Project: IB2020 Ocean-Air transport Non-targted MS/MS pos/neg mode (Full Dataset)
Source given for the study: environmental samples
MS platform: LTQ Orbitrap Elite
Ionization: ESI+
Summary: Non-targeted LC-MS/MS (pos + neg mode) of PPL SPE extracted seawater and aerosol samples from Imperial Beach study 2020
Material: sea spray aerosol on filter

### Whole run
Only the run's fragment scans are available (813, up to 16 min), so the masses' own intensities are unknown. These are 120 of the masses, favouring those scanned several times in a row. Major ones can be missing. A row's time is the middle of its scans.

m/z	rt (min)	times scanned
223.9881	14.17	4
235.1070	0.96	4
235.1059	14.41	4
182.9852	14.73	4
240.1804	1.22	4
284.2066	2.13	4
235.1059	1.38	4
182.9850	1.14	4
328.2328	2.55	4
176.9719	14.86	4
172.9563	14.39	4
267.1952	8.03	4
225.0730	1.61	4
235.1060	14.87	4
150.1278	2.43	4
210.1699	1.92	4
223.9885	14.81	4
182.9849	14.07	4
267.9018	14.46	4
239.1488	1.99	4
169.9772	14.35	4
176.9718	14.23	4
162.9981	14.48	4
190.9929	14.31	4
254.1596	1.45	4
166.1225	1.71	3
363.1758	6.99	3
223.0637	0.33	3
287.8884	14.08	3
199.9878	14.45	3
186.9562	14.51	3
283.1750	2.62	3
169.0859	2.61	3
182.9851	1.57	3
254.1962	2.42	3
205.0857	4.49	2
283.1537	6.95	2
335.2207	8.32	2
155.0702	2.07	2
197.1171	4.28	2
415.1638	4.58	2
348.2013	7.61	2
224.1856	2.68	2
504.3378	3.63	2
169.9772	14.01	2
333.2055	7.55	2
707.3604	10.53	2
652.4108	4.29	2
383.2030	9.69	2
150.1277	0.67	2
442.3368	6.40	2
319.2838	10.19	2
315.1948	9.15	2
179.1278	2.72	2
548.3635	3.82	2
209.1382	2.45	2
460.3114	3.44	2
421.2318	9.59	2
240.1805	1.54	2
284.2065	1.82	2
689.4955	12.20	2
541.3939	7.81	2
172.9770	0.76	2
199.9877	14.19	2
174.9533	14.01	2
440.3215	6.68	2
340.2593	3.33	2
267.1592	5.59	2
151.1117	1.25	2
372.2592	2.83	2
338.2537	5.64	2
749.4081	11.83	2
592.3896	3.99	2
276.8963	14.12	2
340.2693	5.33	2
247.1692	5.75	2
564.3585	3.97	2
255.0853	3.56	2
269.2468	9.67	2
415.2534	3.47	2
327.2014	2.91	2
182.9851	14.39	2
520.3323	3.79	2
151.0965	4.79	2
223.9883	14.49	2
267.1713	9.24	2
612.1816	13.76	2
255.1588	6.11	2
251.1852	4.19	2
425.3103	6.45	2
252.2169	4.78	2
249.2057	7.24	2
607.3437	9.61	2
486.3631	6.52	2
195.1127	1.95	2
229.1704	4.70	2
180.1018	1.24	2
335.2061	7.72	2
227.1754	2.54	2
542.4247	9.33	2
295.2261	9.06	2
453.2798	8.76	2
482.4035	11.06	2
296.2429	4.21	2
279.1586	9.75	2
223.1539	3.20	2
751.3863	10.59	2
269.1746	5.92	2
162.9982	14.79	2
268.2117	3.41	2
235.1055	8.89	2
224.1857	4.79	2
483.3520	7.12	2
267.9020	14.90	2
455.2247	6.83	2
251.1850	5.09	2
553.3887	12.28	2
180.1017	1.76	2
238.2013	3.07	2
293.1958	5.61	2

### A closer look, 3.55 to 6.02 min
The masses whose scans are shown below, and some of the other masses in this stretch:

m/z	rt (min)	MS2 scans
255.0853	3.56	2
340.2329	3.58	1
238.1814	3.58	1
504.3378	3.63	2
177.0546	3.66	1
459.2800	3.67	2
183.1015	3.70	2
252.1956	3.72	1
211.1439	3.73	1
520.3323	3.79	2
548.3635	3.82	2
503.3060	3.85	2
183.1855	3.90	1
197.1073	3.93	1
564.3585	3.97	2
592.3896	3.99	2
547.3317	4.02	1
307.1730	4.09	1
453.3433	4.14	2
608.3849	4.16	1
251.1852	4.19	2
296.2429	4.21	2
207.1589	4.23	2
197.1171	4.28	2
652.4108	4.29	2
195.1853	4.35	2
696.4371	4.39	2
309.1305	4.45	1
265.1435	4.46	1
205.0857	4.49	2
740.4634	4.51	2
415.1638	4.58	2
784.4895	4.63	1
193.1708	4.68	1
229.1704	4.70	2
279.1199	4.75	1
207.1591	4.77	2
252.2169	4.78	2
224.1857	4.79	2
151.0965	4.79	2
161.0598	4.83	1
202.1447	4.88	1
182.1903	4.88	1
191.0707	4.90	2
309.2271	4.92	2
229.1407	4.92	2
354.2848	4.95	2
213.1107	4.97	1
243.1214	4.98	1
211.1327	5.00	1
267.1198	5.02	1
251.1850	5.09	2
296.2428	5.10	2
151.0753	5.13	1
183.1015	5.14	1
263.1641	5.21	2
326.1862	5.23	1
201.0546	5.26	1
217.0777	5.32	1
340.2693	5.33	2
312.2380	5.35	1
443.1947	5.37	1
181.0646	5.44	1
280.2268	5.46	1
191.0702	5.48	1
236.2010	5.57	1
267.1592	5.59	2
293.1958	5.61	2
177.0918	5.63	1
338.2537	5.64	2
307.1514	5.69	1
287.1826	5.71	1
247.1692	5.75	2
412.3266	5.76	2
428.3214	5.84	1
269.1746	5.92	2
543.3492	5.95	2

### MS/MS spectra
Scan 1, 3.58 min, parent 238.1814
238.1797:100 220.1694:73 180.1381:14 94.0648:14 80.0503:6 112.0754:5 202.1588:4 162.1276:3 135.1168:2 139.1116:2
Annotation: Small ions: 112.0754 C6H10NO+, 94.0648 C6H8N+. No formula scored well. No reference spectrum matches.

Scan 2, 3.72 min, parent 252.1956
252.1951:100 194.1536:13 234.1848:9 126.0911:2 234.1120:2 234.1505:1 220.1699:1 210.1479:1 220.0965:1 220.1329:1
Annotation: Composition C15H26NO2+; not identified further.
Fragment ions: 126.0911 C7H12NO+; 194.1536 C12H20NO+ (C3H6O lost); 210.1479 C12H20NO2+ (C3H6 lost); 220.1699 C14H22NO+ (CH4O lost); 234.1848 C15H24NO+ (H2O lost); 252.1951 precursor

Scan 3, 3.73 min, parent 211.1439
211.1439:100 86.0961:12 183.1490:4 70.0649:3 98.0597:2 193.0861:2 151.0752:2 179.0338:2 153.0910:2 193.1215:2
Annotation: Composition C11H19N2O2+; not identified further. Likely class: Carboxylic acids and derivatives.
Candidates for C11H18N2O2 [M+H]+, with the chance of each: Cyclo(proline-leucine), CC(C)CC1NC(=O)C2CCCN2C1=O, p=0.19; not listed, p=0.81
Fragment ions: 70.0649 C4H8N+; 86.0961 C5H12N+; 98.0597 C5H8NO+; 151.0752 C9H11O2+ (C2H8N2 lost); 153.0910 C9H13O2+ (C2H6N2 lost); 183.1490 C10H19N2O+ (CO lost); 211.1439 precursor

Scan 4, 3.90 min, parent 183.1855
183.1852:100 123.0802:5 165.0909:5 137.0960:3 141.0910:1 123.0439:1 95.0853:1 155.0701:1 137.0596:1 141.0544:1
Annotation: Small ions: 95.0853 C7H11+. No formula scored well. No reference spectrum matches.

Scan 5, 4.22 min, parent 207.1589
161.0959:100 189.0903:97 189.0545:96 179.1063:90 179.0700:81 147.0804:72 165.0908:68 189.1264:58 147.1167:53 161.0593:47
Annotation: Composition C10H23O4+; not identified further. This scan alone may not settle the call.

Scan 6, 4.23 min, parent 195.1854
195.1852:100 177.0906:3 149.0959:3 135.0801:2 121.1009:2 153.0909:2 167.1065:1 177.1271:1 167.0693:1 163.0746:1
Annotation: Small ions: 121.1009 C9H13+. No formula scored well. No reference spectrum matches.

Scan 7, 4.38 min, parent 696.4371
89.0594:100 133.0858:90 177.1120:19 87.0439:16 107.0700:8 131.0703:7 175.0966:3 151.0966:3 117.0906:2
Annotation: [M+NH4]+ of C30H62O16, probably HO-PEG15-OH, OCCOCCOCCOCCOCCOCCOCCOCCOCCOCCOCCOCCOCCOCCOCCO.
Candidates for C30H62O16 [M+NH4]+, with the chance of each: HO-PEG15-OH, OCCOCCOCCOCCOCCOCCOCCOCCOCCOCCOCCOCCOCCOCCOCCO, p=0.89; not listed, p=0.11
Fragment ions: 87.0439 C4H7O2+; 89.0594 C4H9O2+; 107.0700 C4H11O3+; 131.0703 C6H11O3+; 133.0858 C6H13O3+; 177.1120 C8H17O4+

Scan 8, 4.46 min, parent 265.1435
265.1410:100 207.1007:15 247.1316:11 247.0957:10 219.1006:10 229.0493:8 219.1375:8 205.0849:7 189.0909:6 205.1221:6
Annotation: Mass differences fit H2O to 247.1316, CH2O2 to 219.1375, C2H6O to 219.1006, C2H4O2 to 205.1221. No formula scored well. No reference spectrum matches.

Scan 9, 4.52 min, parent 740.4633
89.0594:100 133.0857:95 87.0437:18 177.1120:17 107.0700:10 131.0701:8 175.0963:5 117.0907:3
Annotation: [M+NH4]+ of C32H66O17, probably HO-PEG16-OH, OCCOCCOCCOCCOCCOCCOCCOCCOCCOCCOCCOCCOCCOCCOCCOCCO.
Candidates for C32H66O17 [M+NH4]+, with the chance of each: HO-PEG16-OH, OCCOCCOCCOCCOCCOCCOCCOCCOCCOCCOCCOCCOCCOCCOCCOCCO, p=0.84; not listed, p=0.16
Fragment ions: 87.0437 C4H7O2+; 89.0594 C4H9O2+; 107.0700 C4H11O3+; 131.0701 C6H11O3+; 133.0857 C6H13O3+; 175.0963 C8H15O4+; 177.1120 C8H17O4+

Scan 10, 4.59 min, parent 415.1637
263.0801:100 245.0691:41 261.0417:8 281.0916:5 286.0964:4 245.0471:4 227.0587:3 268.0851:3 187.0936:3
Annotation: Likely metal adduct ion.

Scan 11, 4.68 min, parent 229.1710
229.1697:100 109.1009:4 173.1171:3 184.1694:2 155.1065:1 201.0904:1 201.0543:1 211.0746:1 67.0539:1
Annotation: Small ions: 109.1009 C8H13+, 67.0539 C5H7+. No formula scored well. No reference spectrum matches.

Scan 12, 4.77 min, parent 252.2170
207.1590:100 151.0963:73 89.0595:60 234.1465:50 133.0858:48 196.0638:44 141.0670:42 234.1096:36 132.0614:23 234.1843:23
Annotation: Ion C12H30NO4+, likely [M+NH4]+ of C12H26O4; structure open.

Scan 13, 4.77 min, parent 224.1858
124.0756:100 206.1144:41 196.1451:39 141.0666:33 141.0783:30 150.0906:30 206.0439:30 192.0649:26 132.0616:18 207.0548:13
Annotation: No formula scored well. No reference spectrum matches.

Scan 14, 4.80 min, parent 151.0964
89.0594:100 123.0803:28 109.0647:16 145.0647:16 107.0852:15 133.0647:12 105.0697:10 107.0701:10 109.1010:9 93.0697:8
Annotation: Composition C6H15O4+; not identified further. Possibly formed in the source.
Fragment ions: 89.0594 C4H9O2+ (C2H6O2 lost); 107.0701 C4H11O3+ (C2H4O lost)

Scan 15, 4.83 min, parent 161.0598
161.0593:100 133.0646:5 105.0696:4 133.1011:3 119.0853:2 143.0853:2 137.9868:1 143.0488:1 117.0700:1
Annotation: Composition C10H9O2+; not identified further.
Fragment ions: 105.0696 C8H9+ (C2O2 lost); 117.0700 C9H9+ (CO2 lost); 133.0646 C9H9O+ (CO lost); 143.0488 C10H7O+ (H2O lost); 161.0593 precursor

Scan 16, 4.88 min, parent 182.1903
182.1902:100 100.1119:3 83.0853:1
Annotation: Composition C12H24N+; not identified further.
Fragment ions: 83.0853 C6H11+ (C6H13N lost); 100.1119 C6H14N+ (C6H10 lost); 182.1902 precursor

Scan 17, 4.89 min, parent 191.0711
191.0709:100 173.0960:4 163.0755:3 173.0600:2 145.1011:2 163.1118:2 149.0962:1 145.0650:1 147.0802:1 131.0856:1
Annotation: Best ion formula, uncertain: C11H11O3+.
Fragment ions: 145.0650 C10H9O+ (CH2O2 lost); 147.0802 C10H11O+ (CO2 lost); 163.0755 C10H11O2+ (CO lost); 173.0600 C11H9O2+ (H2O lost); 191.0709 precursor

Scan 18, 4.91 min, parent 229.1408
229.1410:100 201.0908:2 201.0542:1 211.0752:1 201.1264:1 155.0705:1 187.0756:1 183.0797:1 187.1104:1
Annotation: Composition C10H22NaO4+; not identified further. Another ion of the same compound would help confirm this.

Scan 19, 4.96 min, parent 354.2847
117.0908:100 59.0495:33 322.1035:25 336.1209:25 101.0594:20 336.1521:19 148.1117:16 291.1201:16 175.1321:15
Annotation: Ion C17H40NO6+, likely [M+NH4]+ of C17H36O6; structure open. This scan alone may not settle the call.
Candidates for C17H36O6 [M+NH4]+, with the chance of each: CCOCC(C)OCC(C)OCC(C)OCC(C)OCC(C)O, p=0.15; CCOC(C)COC(C)COC(C)COC(C)COC(C)CO, p=0.11; not listed, p=0.74
Fragment ions: 59.0495 C3H7O+; 101.0594 C5H9O2+; 117.0908 C6H13O2+; 175.1321 C9H19O3+

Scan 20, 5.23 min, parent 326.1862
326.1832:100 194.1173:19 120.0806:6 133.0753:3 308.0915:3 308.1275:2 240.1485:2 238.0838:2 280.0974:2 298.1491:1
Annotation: Small ions: 133.0753 C8H9N2+, 120.0806 C8H10N+. Ranked ion formulas (unconfirmed): C19H24N3O2+ 0.23. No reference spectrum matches.

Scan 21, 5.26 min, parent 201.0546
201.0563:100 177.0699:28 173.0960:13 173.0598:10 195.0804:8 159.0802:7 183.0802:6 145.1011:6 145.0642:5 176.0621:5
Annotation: Mass differences fit CO to 173.0598. No formula scored well. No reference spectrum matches.

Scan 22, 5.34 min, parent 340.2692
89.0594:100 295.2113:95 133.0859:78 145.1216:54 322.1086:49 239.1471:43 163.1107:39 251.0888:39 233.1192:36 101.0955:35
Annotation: Best ion formula, uncertain: C16H38NO6+.
Fragment ions: 89.0594 C4H9O2+; 101.0955 C6H13O+; 133.0859 C6H13O3+; 145.1216 C8H17O2+; 163.1107 C11H15O+; 295.2113 C14H31O6+ (C2H7N lost)

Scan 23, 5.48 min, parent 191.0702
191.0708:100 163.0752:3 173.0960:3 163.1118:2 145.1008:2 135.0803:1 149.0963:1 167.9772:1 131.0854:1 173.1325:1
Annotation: Best ion formula, uncertain: C11H11O3+.

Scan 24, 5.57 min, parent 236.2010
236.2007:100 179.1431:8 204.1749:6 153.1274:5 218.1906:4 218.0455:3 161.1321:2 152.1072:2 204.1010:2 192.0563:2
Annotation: Composition C15H26NO+; not identified further.
Fragment ions: 152.1072 C9H14NO+ (C6H12 lost); 153.1274 C10H17O+ (C5H9N lost); 161.1321 C12H17+ (C3H9NO lost); 179.1431 C12H19O+ (C3H7N lost); 204.1749 C14H22N+ (CH4O lost); 218.1906 C15H24N+ (H2O lost); 236.2007 precursor

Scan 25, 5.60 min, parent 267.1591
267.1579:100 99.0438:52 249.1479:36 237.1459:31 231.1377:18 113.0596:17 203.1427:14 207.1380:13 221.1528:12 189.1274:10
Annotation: Ion C15H23O4+, likely [M+H]+ of C15H22O4; structure open.
Candidates for C15H22O4 [M+H]+, with the chance of each: CC1=COC2OC3(C)CCC4C(C)CCC1C24OO3, p=0.26; Deoxyartemisinin, CC1CCC2C(C)C(=O)OC3OC4(C)CCC1C32O4, p=0.06; not listed, p=0.68
Fragment ions: 99.0438 C5H7O2+; 113.0596 C6H9O2+; 189.1274 C13H17O+ (C2H6O3 lost); 203.1427 C14H19O+ (CH2O2 + H2O lost); 207.1380 C13H19O2+ (C2H4O2 lost); 221.1528 C14H21O2+ (CH2O2 lost); 231.1377 C15H19O2+ (2 H2O lost); 249.1479 C15H21O3+ (H2O lost); 267.1579 precursor

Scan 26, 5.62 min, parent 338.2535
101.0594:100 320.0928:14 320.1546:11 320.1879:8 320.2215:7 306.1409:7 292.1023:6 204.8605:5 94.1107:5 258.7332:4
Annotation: Best ion formula, uncertain: C16H36NO6+. Another ion of the same compound would help confirm this.
Fragment ions: 101.0594 C5H9O2+

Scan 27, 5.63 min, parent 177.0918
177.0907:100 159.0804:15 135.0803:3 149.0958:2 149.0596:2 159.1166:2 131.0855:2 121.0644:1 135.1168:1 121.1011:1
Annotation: Ion C11H13O2+, likely [M+H]+ of C11H12O2; structure open.
Fragment ions: 121.0644 C8H9O+ (C3H4O lost); 121.1011 C9H13+ (C2O2 lost); 131.0855 C10H11+ (CH2O2 lost); 135.0803 C9H11O+ (C2H2O lost); 149.0596 C9H9O2+ (C2H4 lost); 149.0958 C10H13O+ (CO lost); 159.0804 C11H11O+ (H2O lost); 177.0907 precursor

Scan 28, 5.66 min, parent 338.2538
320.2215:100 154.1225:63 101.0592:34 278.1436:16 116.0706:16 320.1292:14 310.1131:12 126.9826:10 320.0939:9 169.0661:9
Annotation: Small ions: 116.0706 C5H10NO2+, 101.0592 C5H9O2+. No formula scored well. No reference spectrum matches.

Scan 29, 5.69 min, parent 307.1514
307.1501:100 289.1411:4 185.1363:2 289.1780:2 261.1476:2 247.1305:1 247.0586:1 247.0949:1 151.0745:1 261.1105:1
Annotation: Best ion formula, uncertain: C15H24NaO5+. The call may need more than this one scan.

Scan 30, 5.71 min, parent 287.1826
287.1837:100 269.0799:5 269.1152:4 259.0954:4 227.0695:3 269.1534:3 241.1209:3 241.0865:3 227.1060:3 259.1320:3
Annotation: Best ion formula, uncertain: C13H28NaO5+. Another ion of the same compound would help confirm this.

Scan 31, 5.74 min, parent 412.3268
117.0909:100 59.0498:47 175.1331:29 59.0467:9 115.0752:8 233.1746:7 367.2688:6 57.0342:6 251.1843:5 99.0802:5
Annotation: Ion C20H46NO7+, likely [M+NH4]+ of C20H42O7; structure open.
Candidates for C20H42O7 [M+NH4]+, with the chance of each: CCOC(C)COC(C)COC(C)COC(C)COC(C)COC(C)CO, p=0.34; CCOCC(C)OCC(C)OCC(C)OCC(C)OCC(C)OCC(C)O, p=0.25; not listed, p=0.41
Fragment ions: 57.0342 C3H5O+; 59.0498 C3H7O+; 99.0802 C6H11O+; 115.0752 C6H11O2+; 117.0909 C6H13O2+; 175.1331 C9H19O3+; 251.1843 C12H27O5+; 367.2688 C18H39O7+ (C2H7N lost)

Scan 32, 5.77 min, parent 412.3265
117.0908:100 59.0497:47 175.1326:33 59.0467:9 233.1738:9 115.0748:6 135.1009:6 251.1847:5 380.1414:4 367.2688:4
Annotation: Ion C20H46NO7+, likely [M+NH4]+ of C20H42O7; structure open. Likely class: Organooxygen compounds.
Candidates for C20H42O7 [M+NH4]+, with the chance of each: CCOC(C)COC(C)COC(C)COC(C)COC(C)COC(C)CO, p=0.34; CCOCC(C)OCC(C)OCC(C)OCC(C)OCC(C)OCC(C)O, p=0.25; not listed, p=0.41
Fragment ions: 59.0497 C3H7O+; 115.0748 C6H11O2+; 117.0908 C6H13O2+; 135.1009 C6H15O3+; 175.1326 C9H19O3+; 251.1847 C12H27O5+

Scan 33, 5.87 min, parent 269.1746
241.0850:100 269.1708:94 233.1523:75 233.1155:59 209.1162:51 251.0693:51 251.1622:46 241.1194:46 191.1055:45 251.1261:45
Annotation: Composition C15H25O4+; not identified further. This scan alone may not settle the call.

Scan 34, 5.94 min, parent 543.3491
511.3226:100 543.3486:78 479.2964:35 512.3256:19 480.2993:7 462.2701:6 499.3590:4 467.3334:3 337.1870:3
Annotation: Mass differences fit CH4O to 511.3226. No formula scored well. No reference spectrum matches.

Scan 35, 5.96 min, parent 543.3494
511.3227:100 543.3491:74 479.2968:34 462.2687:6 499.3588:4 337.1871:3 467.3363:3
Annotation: Mass differences fit CH4O to 511.3227. No formula scored well. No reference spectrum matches.

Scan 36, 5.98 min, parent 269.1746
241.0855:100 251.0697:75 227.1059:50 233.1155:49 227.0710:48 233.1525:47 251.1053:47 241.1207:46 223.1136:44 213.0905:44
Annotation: Best ion formula, uncertain: C15H25O4+.

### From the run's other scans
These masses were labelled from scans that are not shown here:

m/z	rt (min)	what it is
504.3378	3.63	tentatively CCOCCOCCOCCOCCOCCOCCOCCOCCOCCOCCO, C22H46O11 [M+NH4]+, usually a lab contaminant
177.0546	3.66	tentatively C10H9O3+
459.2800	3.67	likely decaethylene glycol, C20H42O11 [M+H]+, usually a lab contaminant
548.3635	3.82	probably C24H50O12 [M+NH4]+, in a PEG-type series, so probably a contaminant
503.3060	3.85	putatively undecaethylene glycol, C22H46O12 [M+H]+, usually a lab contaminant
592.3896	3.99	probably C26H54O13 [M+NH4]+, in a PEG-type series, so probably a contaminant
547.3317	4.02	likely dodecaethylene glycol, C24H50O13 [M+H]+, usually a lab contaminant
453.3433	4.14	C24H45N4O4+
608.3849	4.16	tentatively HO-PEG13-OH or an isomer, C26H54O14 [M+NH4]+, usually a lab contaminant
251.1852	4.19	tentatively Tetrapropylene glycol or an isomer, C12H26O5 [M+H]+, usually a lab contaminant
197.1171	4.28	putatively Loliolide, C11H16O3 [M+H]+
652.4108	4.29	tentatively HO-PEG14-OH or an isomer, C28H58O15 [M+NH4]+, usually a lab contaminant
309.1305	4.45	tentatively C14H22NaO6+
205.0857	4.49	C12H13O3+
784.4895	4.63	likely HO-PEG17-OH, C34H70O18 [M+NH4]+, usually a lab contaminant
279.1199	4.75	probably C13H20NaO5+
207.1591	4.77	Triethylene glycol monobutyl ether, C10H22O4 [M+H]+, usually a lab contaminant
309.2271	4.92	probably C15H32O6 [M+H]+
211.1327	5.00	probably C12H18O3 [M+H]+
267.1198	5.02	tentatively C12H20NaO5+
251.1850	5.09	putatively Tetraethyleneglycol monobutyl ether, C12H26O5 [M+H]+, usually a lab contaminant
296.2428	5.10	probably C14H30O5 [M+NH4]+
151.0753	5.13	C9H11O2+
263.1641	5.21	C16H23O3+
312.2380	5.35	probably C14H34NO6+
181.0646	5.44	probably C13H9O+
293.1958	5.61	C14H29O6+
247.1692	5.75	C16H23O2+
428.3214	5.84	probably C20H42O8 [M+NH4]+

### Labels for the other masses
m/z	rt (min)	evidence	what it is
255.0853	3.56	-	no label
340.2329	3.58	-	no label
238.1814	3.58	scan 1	no label
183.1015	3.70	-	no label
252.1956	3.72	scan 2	C15H26NO2+
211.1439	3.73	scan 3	C11H19N2O2+
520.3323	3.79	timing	probably [M+NH4]+ of the molecule that gives 503.3060 (putatively undecaethylene glycol), usually a lab contaminant
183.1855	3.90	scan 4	no label
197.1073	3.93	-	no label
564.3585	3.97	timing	probably [M+NH4]+ of the molecule that gives 547.3317 (likely dodecaethylene glycol), usually a lab contaminant
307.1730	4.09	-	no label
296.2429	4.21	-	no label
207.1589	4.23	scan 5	probably C10H23O4+
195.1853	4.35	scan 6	no label
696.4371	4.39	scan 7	likely HO-PEG15-OH, C30H62O16 [M+NH4]+, usually a lab contaminant
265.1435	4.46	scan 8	no label
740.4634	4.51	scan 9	likely HO-PEG16-OH, C32H66O17 [M+NH4]+, usually a lab contaminant
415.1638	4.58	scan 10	probably a metal adduct ion
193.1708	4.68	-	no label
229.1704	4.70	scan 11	no label
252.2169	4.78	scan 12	probably C12H26O4 [M+NH4]+
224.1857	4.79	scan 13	no label
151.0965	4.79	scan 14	C6H15O4+
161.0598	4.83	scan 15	C10H9O2+
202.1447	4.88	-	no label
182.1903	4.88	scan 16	C12H24N+
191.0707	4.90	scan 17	tentatively C11H11O3+
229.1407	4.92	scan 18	probably C10H22NaO4+
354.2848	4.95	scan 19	probably C17H36O6 [M+NH4]+
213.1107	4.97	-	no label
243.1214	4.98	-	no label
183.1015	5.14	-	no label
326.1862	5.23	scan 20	no label
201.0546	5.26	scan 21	no label
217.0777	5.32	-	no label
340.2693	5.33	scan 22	tentatively C16H38NO6+
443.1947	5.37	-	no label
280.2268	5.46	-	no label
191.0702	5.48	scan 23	tentatively C11H11O3+
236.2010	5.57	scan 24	C15H26NO+
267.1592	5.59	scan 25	probably C15H22O4 [M+H]+
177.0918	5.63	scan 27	probably C11H12O2 [M+H]+
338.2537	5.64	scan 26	tentatively C16H36NO6+
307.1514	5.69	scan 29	tentatively C15H24NaO5+
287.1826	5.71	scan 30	tentatively C13H28NaO5+
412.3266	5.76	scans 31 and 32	probably C20H42O7 [M+NH4]+
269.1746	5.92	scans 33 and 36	probably C15H25O4+
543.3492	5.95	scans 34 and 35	no label

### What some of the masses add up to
- At 3.85 min, 2 masses probably come from one molecule, putatively undecaethylene glycol (C22H46O12), usually a lab contaminant: 503.3060 [M+H]+ and 520.3323 [M+NH4]+.
- At 4.02 min, 2 masses probably come from one molecule, likely dodecaethylene glycol (C24H50O13), usually a lab contaminant: 547.3317 [M+H]+ and 564.3585 [M+NH4]+.